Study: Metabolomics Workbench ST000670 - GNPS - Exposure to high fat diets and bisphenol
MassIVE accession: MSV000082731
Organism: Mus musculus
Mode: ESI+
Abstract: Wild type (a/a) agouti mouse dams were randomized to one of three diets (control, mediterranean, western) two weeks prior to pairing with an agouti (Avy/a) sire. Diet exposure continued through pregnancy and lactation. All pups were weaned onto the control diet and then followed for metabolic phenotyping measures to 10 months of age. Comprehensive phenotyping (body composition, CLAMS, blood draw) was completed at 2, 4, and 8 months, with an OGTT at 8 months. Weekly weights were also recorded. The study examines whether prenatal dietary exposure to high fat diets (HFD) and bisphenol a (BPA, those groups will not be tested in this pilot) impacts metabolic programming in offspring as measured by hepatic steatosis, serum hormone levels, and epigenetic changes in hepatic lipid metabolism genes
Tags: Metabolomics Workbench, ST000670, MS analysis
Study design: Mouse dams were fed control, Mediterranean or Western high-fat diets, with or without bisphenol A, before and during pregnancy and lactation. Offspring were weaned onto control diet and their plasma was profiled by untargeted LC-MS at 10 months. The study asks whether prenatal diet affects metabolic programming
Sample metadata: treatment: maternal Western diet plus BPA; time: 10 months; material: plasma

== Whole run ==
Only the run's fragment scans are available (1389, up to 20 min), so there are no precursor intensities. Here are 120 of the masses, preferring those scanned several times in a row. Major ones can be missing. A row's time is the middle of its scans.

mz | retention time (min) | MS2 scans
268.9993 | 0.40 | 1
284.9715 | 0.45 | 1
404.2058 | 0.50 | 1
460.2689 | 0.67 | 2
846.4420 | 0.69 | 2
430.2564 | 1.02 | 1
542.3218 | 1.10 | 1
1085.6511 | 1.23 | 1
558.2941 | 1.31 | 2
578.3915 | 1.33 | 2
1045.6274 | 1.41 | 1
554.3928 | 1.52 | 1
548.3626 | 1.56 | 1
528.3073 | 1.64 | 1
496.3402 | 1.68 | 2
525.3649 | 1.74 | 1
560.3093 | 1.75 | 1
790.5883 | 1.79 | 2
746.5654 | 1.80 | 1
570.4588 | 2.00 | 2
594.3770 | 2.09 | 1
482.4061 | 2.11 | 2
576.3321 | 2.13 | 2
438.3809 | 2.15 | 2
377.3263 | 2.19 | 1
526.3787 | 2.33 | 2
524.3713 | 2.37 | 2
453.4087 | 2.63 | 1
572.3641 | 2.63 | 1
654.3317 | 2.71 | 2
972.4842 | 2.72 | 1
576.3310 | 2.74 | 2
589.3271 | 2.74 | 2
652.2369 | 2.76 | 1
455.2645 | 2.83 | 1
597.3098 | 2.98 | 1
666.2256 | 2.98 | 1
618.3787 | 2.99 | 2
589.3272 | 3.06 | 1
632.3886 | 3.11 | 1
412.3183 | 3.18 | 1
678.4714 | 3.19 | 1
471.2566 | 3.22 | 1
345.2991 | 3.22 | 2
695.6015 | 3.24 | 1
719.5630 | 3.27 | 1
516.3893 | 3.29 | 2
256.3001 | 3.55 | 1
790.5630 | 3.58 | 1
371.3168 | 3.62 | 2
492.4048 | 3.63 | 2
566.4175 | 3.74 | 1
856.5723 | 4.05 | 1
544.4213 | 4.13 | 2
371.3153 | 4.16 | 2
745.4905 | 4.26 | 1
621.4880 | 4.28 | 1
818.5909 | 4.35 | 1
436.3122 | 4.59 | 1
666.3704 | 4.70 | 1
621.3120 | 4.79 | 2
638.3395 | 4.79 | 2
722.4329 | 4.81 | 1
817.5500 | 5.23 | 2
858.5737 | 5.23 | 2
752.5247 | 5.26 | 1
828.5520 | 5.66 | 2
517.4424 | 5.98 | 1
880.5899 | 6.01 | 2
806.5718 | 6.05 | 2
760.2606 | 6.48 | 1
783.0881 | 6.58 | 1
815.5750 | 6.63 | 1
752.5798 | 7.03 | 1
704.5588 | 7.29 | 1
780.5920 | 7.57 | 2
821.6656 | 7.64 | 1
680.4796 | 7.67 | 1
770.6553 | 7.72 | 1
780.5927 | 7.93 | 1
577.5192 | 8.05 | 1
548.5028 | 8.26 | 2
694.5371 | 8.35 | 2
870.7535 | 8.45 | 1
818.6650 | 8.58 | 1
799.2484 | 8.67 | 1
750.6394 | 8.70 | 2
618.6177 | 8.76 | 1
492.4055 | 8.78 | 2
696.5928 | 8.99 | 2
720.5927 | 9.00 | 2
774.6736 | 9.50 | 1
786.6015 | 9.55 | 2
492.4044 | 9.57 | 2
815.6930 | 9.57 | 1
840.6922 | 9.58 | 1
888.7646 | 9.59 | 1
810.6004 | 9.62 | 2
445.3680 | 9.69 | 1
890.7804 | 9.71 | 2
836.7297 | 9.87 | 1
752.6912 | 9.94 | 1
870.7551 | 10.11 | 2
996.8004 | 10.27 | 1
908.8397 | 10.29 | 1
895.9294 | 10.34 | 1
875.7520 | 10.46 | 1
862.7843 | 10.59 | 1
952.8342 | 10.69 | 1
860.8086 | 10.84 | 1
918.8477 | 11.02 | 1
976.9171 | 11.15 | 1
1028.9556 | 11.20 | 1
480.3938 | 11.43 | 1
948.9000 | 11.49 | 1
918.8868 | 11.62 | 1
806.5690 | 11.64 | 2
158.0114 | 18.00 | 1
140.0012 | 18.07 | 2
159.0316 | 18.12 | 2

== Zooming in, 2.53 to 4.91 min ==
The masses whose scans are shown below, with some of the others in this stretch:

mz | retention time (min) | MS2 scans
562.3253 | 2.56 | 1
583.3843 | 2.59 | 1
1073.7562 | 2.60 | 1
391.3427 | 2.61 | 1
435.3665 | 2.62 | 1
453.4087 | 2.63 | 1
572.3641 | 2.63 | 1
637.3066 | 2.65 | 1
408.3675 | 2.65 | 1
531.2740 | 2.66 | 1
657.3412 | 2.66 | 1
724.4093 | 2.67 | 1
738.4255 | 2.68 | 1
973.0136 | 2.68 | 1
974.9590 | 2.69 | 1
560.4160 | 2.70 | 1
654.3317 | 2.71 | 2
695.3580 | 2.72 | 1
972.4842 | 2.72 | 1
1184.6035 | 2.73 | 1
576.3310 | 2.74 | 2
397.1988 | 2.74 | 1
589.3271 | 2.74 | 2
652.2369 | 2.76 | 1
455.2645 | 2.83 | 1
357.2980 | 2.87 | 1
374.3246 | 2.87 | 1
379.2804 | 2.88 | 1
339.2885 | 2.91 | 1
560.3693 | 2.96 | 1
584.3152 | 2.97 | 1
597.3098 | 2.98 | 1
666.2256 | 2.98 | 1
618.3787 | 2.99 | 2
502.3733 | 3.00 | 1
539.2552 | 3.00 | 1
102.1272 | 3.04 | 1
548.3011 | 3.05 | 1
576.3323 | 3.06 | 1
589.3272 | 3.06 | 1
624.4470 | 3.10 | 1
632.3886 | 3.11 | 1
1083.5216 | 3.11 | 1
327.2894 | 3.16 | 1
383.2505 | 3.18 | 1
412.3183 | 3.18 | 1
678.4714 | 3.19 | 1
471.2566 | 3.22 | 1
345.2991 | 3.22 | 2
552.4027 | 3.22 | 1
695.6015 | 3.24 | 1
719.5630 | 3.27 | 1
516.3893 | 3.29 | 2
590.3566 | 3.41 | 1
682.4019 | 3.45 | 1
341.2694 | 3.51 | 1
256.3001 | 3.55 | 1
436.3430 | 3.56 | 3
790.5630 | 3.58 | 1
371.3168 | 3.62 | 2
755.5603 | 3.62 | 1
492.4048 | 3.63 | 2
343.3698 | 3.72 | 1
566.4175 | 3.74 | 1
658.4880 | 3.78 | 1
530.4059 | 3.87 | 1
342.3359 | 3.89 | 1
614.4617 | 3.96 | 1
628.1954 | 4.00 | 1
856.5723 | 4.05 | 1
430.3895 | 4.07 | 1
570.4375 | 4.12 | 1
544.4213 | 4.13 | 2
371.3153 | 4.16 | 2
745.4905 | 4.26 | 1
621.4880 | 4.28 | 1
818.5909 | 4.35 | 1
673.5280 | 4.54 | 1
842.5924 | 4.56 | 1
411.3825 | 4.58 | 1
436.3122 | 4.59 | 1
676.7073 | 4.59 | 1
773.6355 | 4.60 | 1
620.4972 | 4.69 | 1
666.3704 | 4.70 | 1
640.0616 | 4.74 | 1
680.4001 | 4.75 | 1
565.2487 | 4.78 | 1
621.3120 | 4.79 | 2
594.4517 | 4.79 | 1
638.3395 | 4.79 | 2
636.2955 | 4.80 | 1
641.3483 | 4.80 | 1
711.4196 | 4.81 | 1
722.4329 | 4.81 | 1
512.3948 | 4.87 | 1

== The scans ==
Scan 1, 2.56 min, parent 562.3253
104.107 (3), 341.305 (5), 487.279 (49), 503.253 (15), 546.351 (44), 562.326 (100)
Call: Losses from the precursor: C3H9N to 503.253. Fragments with one fitting formula: 104.107 C5H14NO+.

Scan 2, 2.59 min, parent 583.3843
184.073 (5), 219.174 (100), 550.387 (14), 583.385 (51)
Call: Best ion formula, uncertain: C33H51N4O5+.
Assigned peaks:
- 583.385 precursor
- 219.174 C15H23O+
Structure candidates for C33H47N3O5 [M+NH4]+, most likely first:
- CC(C)(C)c1cc(Cn2c(=O)[nH]c(=O)n(Cc3cc(C(C)(C)C)c(O)c(C(C)(C)C)c3)c2=O)cc(C(C)(C)C)c1O 0.46
- not listed 0.54

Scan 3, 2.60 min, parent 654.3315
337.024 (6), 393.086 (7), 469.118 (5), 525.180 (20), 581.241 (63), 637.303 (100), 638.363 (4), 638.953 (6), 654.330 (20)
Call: [M+NH4]+ of C33H50O8P2; best candidate, uncertain: CC(C)(C)c1ccc(OP2(=O)OCC3(CO2)COP(=O)(Oc2ccc(C(C)(C)C)cc2C(C)(C)C)OC3)c(C(C)(C)C)c1.
Assigned peaks:
- 654.330 precursor
- 637.303 C33H51O8P2+
- 581.241 C29H43O8P2+
- 525.180 C25H35O8P2+
- 469.118 C21H27O8P2+
- 393.086 C15H23O8P2+
Structure candidates for C33H50O8P2 [M+NH4]+, most likely first:
- CC(C)(C)c1ccc(OP2(=O)OCC3(CO2)COP(=O)(Oc2ccc(C(C)(C)C)cc2C(C)(C)C)OC3)c(C(C)(C)C)c1 0.63
- not listed 0.37

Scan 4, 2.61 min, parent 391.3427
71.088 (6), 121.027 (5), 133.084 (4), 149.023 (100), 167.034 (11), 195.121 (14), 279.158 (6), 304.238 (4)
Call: Best ion formula, uncertain: C22H47O5+. This scan alone may not settle the call.

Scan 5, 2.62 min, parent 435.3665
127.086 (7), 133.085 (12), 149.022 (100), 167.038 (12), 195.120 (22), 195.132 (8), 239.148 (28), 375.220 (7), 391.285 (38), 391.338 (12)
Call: Best ion formula, uncertain: C24H51O6+. This scan alone may not settle the call.

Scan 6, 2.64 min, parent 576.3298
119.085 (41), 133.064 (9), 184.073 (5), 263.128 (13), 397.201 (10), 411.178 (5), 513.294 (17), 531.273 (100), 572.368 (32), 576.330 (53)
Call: Losses from the precursor: C2H7N to 531.273. Fragments with one fitting formula: 119.085 C9H11+.

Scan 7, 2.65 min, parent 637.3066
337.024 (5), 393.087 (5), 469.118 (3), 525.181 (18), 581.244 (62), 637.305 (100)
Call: Appears at about the same time as scan 3, and the two masses fit one molecule, C33H50O8P2, as [M+NH4]+ there and [M+H]+ here. So this ion is probably C33H51O8P2+.
Assigned peaks:
- 637.305 precursor
- 581.244 C29H43O8P2+
- 525.181 C25H35O8P2+
- 469.118 C21H27O8P2+
- 393.087 C15H23O8P2+

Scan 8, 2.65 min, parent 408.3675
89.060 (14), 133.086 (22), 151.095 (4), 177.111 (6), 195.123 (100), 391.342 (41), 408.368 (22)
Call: Tentatively 2-[2-[2-(2-tetradecoxyethoxy)ethoxy]ethoxy]ethanol, CCCCCCCCCCCCCCOCCOCCOCCOCCO or a related isomer (C22H46O5, [M+NH4]+). Likely class: Organooxygen compounds.
Assigned peaks:
- 408.368 precursor
- 391.342 C22H47O5+
- 195.123 C8H19O5+

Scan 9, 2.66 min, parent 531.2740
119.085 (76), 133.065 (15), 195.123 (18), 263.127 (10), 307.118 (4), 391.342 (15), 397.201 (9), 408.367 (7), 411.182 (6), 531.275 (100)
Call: Best ion formula, uncertain: C33H39O6+. Another ion of the same compound would help confirm this.
Assigned peaks:
- 531.275 precursor
- 411.182 C24H27O6+
- 397.201 C24H29O5+
- 307.118 C16H19O6+
- 263.127 C15H19O4+
- 195.123 C8H19O5+
- 133.065 C9H9O+
- 119.085 C9H11+

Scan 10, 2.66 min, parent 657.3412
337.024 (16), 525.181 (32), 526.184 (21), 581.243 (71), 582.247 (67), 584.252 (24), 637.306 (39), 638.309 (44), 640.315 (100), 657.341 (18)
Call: Losses from the precursor: NH3 to 640.315. Formula candidates: C39H44F3N4O2+ 0.11; C32H53N2O10S+ 0.09.

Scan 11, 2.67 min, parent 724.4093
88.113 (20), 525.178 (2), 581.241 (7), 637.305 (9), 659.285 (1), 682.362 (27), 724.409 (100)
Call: Losses from the precursor: C3H6 to 682.362. Fragments with one fitting formula: 88.113 C5H14N+. Formula candidates: C34H62NO15+ 0.17.

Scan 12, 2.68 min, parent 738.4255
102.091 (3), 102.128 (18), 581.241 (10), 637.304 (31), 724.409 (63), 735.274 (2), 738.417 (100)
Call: Fragments with one fitting formula: 102.128 C6H16N+. Formula candidates: C35H64NO15+ 0.28.

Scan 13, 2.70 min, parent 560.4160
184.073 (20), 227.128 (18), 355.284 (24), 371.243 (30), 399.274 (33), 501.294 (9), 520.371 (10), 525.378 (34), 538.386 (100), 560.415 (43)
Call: Ion formula C30H58NO8+; adduct and structure open. Likely class: Glycerolipids. This scan alone may not settle the call.
Assigned peaks:
- 560.415 precursor
- 525.378 C30H53O7+
- 399.274 C22H39O6+
- 371.243 C20H35O6+
- 355.284 C21H39O4+
- 227.128 C12H19O4+

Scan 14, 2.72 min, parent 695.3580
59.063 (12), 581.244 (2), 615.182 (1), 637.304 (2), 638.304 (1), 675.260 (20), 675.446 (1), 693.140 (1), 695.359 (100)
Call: Best ion formula, uncertain: C35H57N2O8P2+. Another ion of the same compound would help confirm this.

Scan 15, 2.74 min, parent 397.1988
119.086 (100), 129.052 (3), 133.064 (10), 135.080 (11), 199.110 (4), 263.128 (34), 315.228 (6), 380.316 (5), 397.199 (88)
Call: Ion formula C24H29O5+; adduct and structure open.
Assigned peaks:
- 397.199 precursor
- 263.128 C15H19O4+
- 199.110 C14H15O+
- 135.080 C9H11O+
- 133.064 C9H9O+
- 119.086 C9H11+
Structure candidates for C24H30O6 [M+H-H2O]+, most likely first:
- Dimethyldibenzylidene sorbitol, Cc1ccc(C2OC3COC(c4ccc(C)c(C)c4)OC3C(C(O)CO)O2)cc1C 0.21
- Cc1ccc(C)c(C2OC3COC(c4cc(C)ccc4C)OC3C(C(O)CO)O2)c1 0.04
- not listed 0.75

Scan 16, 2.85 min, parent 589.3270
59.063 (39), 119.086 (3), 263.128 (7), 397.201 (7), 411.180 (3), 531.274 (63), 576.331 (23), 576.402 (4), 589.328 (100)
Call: Best ion formula, uncertain: C35H45N2O6+. Another ion of the same compound would help confirm this.
Assigned peaks:
- 589.328 precursor
- 531.274 C33H39O6+
- 411.180 C24H27O6+
- 397.201 C24H29O5+
- 263.128 C15H19O4+
- 119.086 C9H11+

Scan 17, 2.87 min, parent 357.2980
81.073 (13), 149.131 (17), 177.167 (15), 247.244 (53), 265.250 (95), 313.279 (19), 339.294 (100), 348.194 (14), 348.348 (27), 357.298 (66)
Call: Ion formula C21H41O4+; adduct and structure open. This scan alone may not settle the call. Much of the strong signal is not assigned to this ion.

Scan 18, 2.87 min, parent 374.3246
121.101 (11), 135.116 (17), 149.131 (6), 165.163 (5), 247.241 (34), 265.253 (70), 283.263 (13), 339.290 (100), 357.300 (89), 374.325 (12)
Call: Lipid MG 18:1 (C21H40O4, [M+NH4]+); chains and positions are not fixed.
Assigned peaks:
- 374.325 precursor
- 357.300 C21H41O4+
- 339.290 C21H39O3+
- 283.263 C18H35O2+
- 265.253 C18H33O+
- 247.241 C18H31+
- 165.163 C12H21+
- 149.131 C11H17+
- 135.116 C10H15+
- 121.101 C9H13+

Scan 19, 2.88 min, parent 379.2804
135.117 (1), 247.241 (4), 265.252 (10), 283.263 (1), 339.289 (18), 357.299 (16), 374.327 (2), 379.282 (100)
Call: Appears at about the same time as scan 18, and together they fit one molecule, C21H40O4, as [M+NH4]+ there and [M+Na]+ here. That would make the ion C21H40NaO4+.
Assigned peaks:
- 379.282 precursor
- 283.263 C18H35O2+
- 135.117 C10H15+

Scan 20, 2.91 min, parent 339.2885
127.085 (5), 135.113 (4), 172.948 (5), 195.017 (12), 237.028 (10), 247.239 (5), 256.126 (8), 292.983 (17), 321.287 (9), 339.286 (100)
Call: Not annotated.

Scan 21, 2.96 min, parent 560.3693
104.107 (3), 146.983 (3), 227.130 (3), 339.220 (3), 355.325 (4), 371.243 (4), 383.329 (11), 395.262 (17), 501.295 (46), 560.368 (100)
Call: Likely the lipid LPC 19:0 (C27H56NO7P, [M+Na]+).
Assigned peaks:
- 560.368 precursor
- 501.295 C24H47NaO7P+
- 146.983 C2H5NaO4P+
- 104.107 C5H14NO+

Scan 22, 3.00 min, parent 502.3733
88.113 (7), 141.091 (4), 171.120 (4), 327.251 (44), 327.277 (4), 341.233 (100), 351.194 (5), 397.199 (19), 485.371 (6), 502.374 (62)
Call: Fragments with one fitting formula: 88.113 C5H14N+. Formula candidates: C27H52NO7+ 0.38.

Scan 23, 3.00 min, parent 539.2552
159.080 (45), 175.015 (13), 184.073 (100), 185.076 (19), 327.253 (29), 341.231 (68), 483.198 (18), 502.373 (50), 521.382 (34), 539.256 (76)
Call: No confident match or formula.

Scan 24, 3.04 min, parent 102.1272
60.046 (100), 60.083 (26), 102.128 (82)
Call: Best ion formula, uncertain: C6H16N+. This scan alone may not settle the call.

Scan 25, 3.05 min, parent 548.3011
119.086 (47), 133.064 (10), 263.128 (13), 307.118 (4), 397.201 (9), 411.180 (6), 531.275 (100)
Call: Ion C33H42NO6+, likely [M+NH4]+ of C33H38O6; structure open.
Assigned peaks:
- 531.275 C33H39O6+
- 411.180 C24H27O6+
- 397.201 C24H29O5+
- 263.128 C15H19O4+
- 133.064 C9H9O+
- 119.086 C9H11+

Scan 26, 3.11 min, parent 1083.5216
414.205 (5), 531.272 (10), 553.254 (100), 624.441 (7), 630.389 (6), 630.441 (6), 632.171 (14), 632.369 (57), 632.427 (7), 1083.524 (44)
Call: Comes out with scan 25, and the two masses fit one molecule, C33H38O6, as [M+NH4]+ there and [2M+Na]+ here. The ion is then C66H76NaO12+.

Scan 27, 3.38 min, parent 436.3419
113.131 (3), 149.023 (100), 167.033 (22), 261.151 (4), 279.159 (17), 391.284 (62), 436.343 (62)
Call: Ion C26H46NO4+, likely [M+NH4]+ of C26H42O4; structure open. Likely class: Benzene and substituted derivatives.
Assigned peaks:
- 436.343 precursor
- 391.284 C24H39O4+
- 279.159 C16H23O4+
- 167.033 C8H7O4+
- 149.023 C8H5O3+

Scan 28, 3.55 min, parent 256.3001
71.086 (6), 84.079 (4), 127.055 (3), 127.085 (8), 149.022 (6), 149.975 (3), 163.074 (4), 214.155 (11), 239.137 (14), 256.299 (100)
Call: Fragments with one fitting formula: 71.086 C5H11+.

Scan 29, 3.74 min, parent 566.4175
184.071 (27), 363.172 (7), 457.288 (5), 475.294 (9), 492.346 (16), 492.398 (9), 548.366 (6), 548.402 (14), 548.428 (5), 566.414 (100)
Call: Ion formula C29H61NO7P+; adduct and structure open. This scan alone may not settle the call.

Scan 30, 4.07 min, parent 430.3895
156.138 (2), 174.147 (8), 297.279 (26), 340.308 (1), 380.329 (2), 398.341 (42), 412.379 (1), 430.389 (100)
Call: Ion formula C25H52NO4+; adduct and structure open. Likely class: Fatty Acyls.
Assigned peaks:
- 430.389 precursor
- 297.279 C19H37O2+
- 156.138 C9H18NO+

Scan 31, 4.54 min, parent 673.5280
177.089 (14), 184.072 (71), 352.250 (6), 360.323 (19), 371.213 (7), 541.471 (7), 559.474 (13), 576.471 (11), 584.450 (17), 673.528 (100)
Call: Lipid: SM 32:2;O2 (C37H73N2O6P, [M+H]+). Only the total of carbons and double bonds is known.
Assigned peaks:
- 673.528 precursor
- 576.471 C32H67NO5P+
- 184.072 C5H15NO4P+

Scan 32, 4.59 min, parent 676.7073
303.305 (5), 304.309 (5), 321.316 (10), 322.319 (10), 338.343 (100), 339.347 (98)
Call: Formula candidates: C44H90N3O+ 0.16.

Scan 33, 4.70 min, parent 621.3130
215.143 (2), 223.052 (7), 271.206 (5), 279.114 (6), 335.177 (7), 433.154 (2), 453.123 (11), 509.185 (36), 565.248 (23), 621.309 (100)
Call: Ion C33H51O7P2+, likely [M+H]+ of C33H50O7P2; structure open. Likely class: Benzene and substituted derivatives.
Assigned peaks:
- 621.309 precursor
- 565.248 C29H43O7P2+
- 509.185 C25H35O7P2+
- 453.123 C21H27O7P2+
- 433.154 C19H31O7P2+
- 279.114 C15H20O3P+
- 271.206 C19H27O+
- 223.052 C11H12O3P+
- 215.143 C15H19O+

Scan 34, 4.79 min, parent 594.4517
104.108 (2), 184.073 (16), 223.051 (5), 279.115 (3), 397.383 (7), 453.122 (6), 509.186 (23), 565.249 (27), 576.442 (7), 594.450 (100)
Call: [M+H]+ of LPC 23:0, C31H64NO7P (rule-based lipid annotation).
Assigned peaks:
- 594.450 precursor
- 576.442 C31H63NO6P+
- 397.383 C29H49+
- 279.115 C15H20O3P+
- 223.051 C11H12O3P+
- 184.073 C5H15NO4P+
- 104.108 C5H14NO+

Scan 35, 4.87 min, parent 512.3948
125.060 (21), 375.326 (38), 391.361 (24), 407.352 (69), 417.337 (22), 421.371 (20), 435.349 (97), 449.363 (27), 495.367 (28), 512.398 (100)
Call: Ion C29H54NO6+, likely [M+NH4]+ of C29H50O6; structure open.
Assigned peaks:
- 512.398 precursor
- 495.367 C29H51O6+
- 449.363 C28H49O4+
- 435.349 C27H47O4+
- 417.337 C27H45O3+
- 407.352 C26H47O3+
- 375.326 C25H43O2+
- 125.060 C7H9O2+

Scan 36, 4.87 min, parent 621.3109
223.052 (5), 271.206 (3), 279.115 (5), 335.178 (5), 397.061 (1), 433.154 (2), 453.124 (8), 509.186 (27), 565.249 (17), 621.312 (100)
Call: Ion C33H51O7P2+, likely [M+H]+ of C33H50O7P2; structure open. Likely class: Benzene and substituted derivatives.
Assigned peaks:
- 621.312 precursor
- 565.249 C29H43O7P2+
- 509.186 C25H35O7P2+
- 453.124 C21H27O7P2+
- 433.154 C19H31O7P2+
- 397.061 C17H19O7P2+
- 271.206 C19H27O+
- 223.052 C11H12O3P+

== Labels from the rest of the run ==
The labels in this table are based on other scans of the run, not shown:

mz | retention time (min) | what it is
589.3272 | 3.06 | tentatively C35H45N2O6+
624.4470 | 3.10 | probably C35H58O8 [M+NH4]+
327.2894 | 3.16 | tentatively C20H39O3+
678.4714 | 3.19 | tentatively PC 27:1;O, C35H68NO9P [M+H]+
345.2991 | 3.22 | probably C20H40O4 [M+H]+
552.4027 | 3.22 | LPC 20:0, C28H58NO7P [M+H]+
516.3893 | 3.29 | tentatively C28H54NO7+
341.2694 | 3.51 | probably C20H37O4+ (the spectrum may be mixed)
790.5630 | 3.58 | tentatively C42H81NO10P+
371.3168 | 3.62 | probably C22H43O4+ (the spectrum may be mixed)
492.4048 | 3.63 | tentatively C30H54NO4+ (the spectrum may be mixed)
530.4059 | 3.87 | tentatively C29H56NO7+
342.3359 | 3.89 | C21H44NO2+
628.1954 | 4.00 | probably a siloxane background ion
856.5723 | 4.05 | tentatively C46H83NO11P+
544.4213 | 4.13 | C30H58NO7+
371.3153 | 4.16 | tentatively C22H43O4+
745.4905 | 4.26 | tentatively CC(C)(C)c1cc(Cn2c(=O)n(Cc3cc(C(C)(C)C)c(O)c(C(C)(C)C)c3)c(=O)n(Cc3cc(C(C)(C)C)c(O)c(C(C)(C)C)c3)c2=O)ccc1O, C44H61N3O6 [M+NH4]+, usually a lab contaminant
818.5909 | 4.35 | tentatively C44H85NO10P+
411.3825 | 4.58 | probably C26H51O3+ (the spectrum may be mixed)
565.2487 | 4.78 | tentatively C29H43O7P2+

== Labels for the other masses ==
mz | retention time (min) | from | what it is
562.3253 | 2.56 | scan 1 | unlabelled
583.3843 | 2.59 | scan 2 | tentatively C33H51N4O5+
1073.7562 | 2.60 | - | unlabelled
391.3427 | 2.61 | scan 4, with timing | probably [M+H]+ of the molecule that gives 408.3675 (C22H46O5), usually a lab contaminant
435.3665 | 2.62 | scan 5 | tentatively C24H51O6+
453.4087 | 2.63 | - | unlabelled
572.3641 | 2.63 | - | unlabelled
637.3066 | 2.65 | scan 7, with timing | probably [M+H]+ of the molecule that gives 654.3317 (C33H50O8P2), usually a lab contaminant
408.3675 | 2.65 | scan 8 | tentatively 2-[2-[2-(2-tetradecoxyethoxy)ethoxy]ethoxy]ethanol or an isomer, C22H46O5 [M+NH4]+, usually a lab contaminant
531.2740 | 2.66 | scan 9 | tentatively C33H39O6+
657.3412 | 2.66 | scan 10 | unlabelled
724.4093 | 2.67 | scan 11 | unlabelled
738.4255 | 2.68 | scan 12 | unlabelled
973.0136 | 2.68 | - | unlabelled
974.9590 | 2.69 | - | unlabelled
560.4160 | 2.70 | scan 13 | probably C30H58NO8+
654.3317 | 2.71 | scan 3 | tentatively CC(C)(C)c1ccc(OP2(=O)OCC3(CO2)COP(=O)(Oc2ccc(C(C)(C)C)cc2C(C)(C)C)OC3)c(C(C)(C)C)c1, C33H50O8P2 [M+NH4]+, usually a lab contaminant
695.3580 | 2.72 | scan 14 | tentatively C35H57N2O8P2+
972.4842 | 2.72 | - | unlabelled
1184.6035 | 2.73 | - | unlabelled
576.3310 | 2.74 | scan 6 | unlabelled
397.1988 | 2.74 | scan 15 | C24H29O5+
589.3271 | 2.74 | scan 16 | tentatively C35H45N2O6+
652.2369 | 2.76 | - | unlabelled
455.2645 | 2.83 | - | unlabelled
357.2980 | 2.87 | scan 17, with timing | probably [M+H]+ of the molecule that gives 374.3246 (MG 18:1)
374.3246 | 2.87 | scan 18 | MG 18:1, C21H40O4 [M+NH4]+
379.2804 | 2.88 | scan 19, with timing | probably [M+Na]+ of the molecule that gives 374.3246 (MG 18:1)
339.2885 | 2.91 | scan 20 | unlabelled
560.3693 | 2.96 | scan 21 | likely LPC 19:0, C27H56NO7P [M+Na]+
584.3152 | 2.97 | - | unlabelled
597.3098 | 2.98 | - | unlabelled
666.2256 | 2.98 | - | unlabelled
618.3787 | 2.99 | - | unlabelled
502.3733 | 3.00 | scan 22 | unlabelled
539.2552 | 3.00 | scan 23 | unlabelled
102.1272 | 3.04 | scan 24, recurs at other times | tentatively C6H16N+ (perhaps background, or a peak's tail)
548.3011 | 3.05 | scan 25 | probably C33H38O6 [M+NH4]+
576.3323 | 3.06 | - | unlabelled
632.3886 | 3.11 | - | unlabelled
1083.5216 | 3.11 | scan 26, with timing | probably [2M+Na]+ of the molecule that gives 548.3011 (C33H38O6)
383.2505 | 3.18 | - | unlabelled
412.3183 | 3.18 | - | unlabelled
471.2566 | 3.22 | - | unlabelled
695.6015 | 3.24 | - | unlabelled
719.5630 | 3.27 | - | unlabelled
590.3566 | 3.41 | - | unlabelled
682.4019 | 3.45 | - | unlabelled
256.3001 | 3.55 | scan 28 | unlabelled
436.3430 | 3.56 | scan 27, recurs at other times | probably C26H42O4 [M+NH4]+ (perhaps background, or a peak's tail)
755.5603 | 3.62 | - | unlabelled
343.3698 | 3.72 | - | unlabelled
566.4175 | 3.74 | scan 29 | probably C29H61NO7P+
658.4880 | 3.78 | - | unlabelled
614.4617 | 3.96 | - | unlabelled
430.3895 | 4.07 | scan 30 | C25H52NO4+
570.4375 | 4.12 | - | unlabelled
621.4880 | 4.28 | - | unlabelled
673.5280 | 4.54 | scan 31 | SM 32:2;O2, C37H73N2O6P [M+H]+
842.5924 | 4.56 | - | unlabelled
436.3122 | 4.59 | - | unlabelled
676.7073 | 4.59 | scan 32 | unlabelled
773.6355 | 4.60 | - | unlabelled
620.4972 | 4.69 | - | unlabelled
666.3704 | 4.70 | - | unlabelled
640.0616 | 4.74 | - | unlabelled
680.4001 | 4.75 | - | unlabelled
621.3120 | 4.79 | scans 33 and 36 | probably C33H50O7P2 [M+H]+
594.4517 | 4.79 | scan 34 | LPC 23:0, C31H64NO7P [M+H]+
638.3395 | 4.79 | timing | probably [M+NH4]+ of the molecule that gives 621.3120 (C33H50O7P2)
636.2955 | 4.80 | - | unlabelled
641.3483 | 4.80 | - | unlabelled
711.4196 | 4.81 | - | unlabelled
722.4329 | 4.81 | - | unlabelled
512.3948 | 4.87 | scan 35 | probably C29H50O6 [M+NH4]+

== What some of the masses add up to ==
- At 2.65 min, 2 masses probably come from one molecule, tentatively 2-[2-[2-(2-tetradecoxyethoxy)ethoxy]ethoxy]ethanol or an isomer (C22H46O5), usually a lab contaminant: 408.3675 [M+NH4]+ and 391.3427 [M+H]+.
- At 2.71 min, 2 masses probably come from one molecule, tentatively CC(C)(C)c1ccc(OP2(=O)OCC3(CO2)COP(=O)(Oc2ccc(C(C)(C)C)cc2C(C)(C)C)OC3)c(C(C)(C)C)c1 (C33H50O8P2), usually a lab contaminant: 654.3317 [M+NH4]+ and 637.3066 [M+H]+.
- At 2.87 min, 3 masses probably come from one molecule, MG 18:1 (C21H40O4): 374.3246 [M+NH4]+, 357.2980 [M+H]+ and 379.2804 [M+Na]+.
- At 3.05 min, 2 masses probably come from one molecule, C33H38O6: 548.3011 [M+NH4]+ and 1083.5216 [2M+Na]+.
- At 4.79 min, 2 masses probably come from one molecule, C33H50O7P2: 621.3120 [M+H]+ and 638.3395 [M+NH4]+.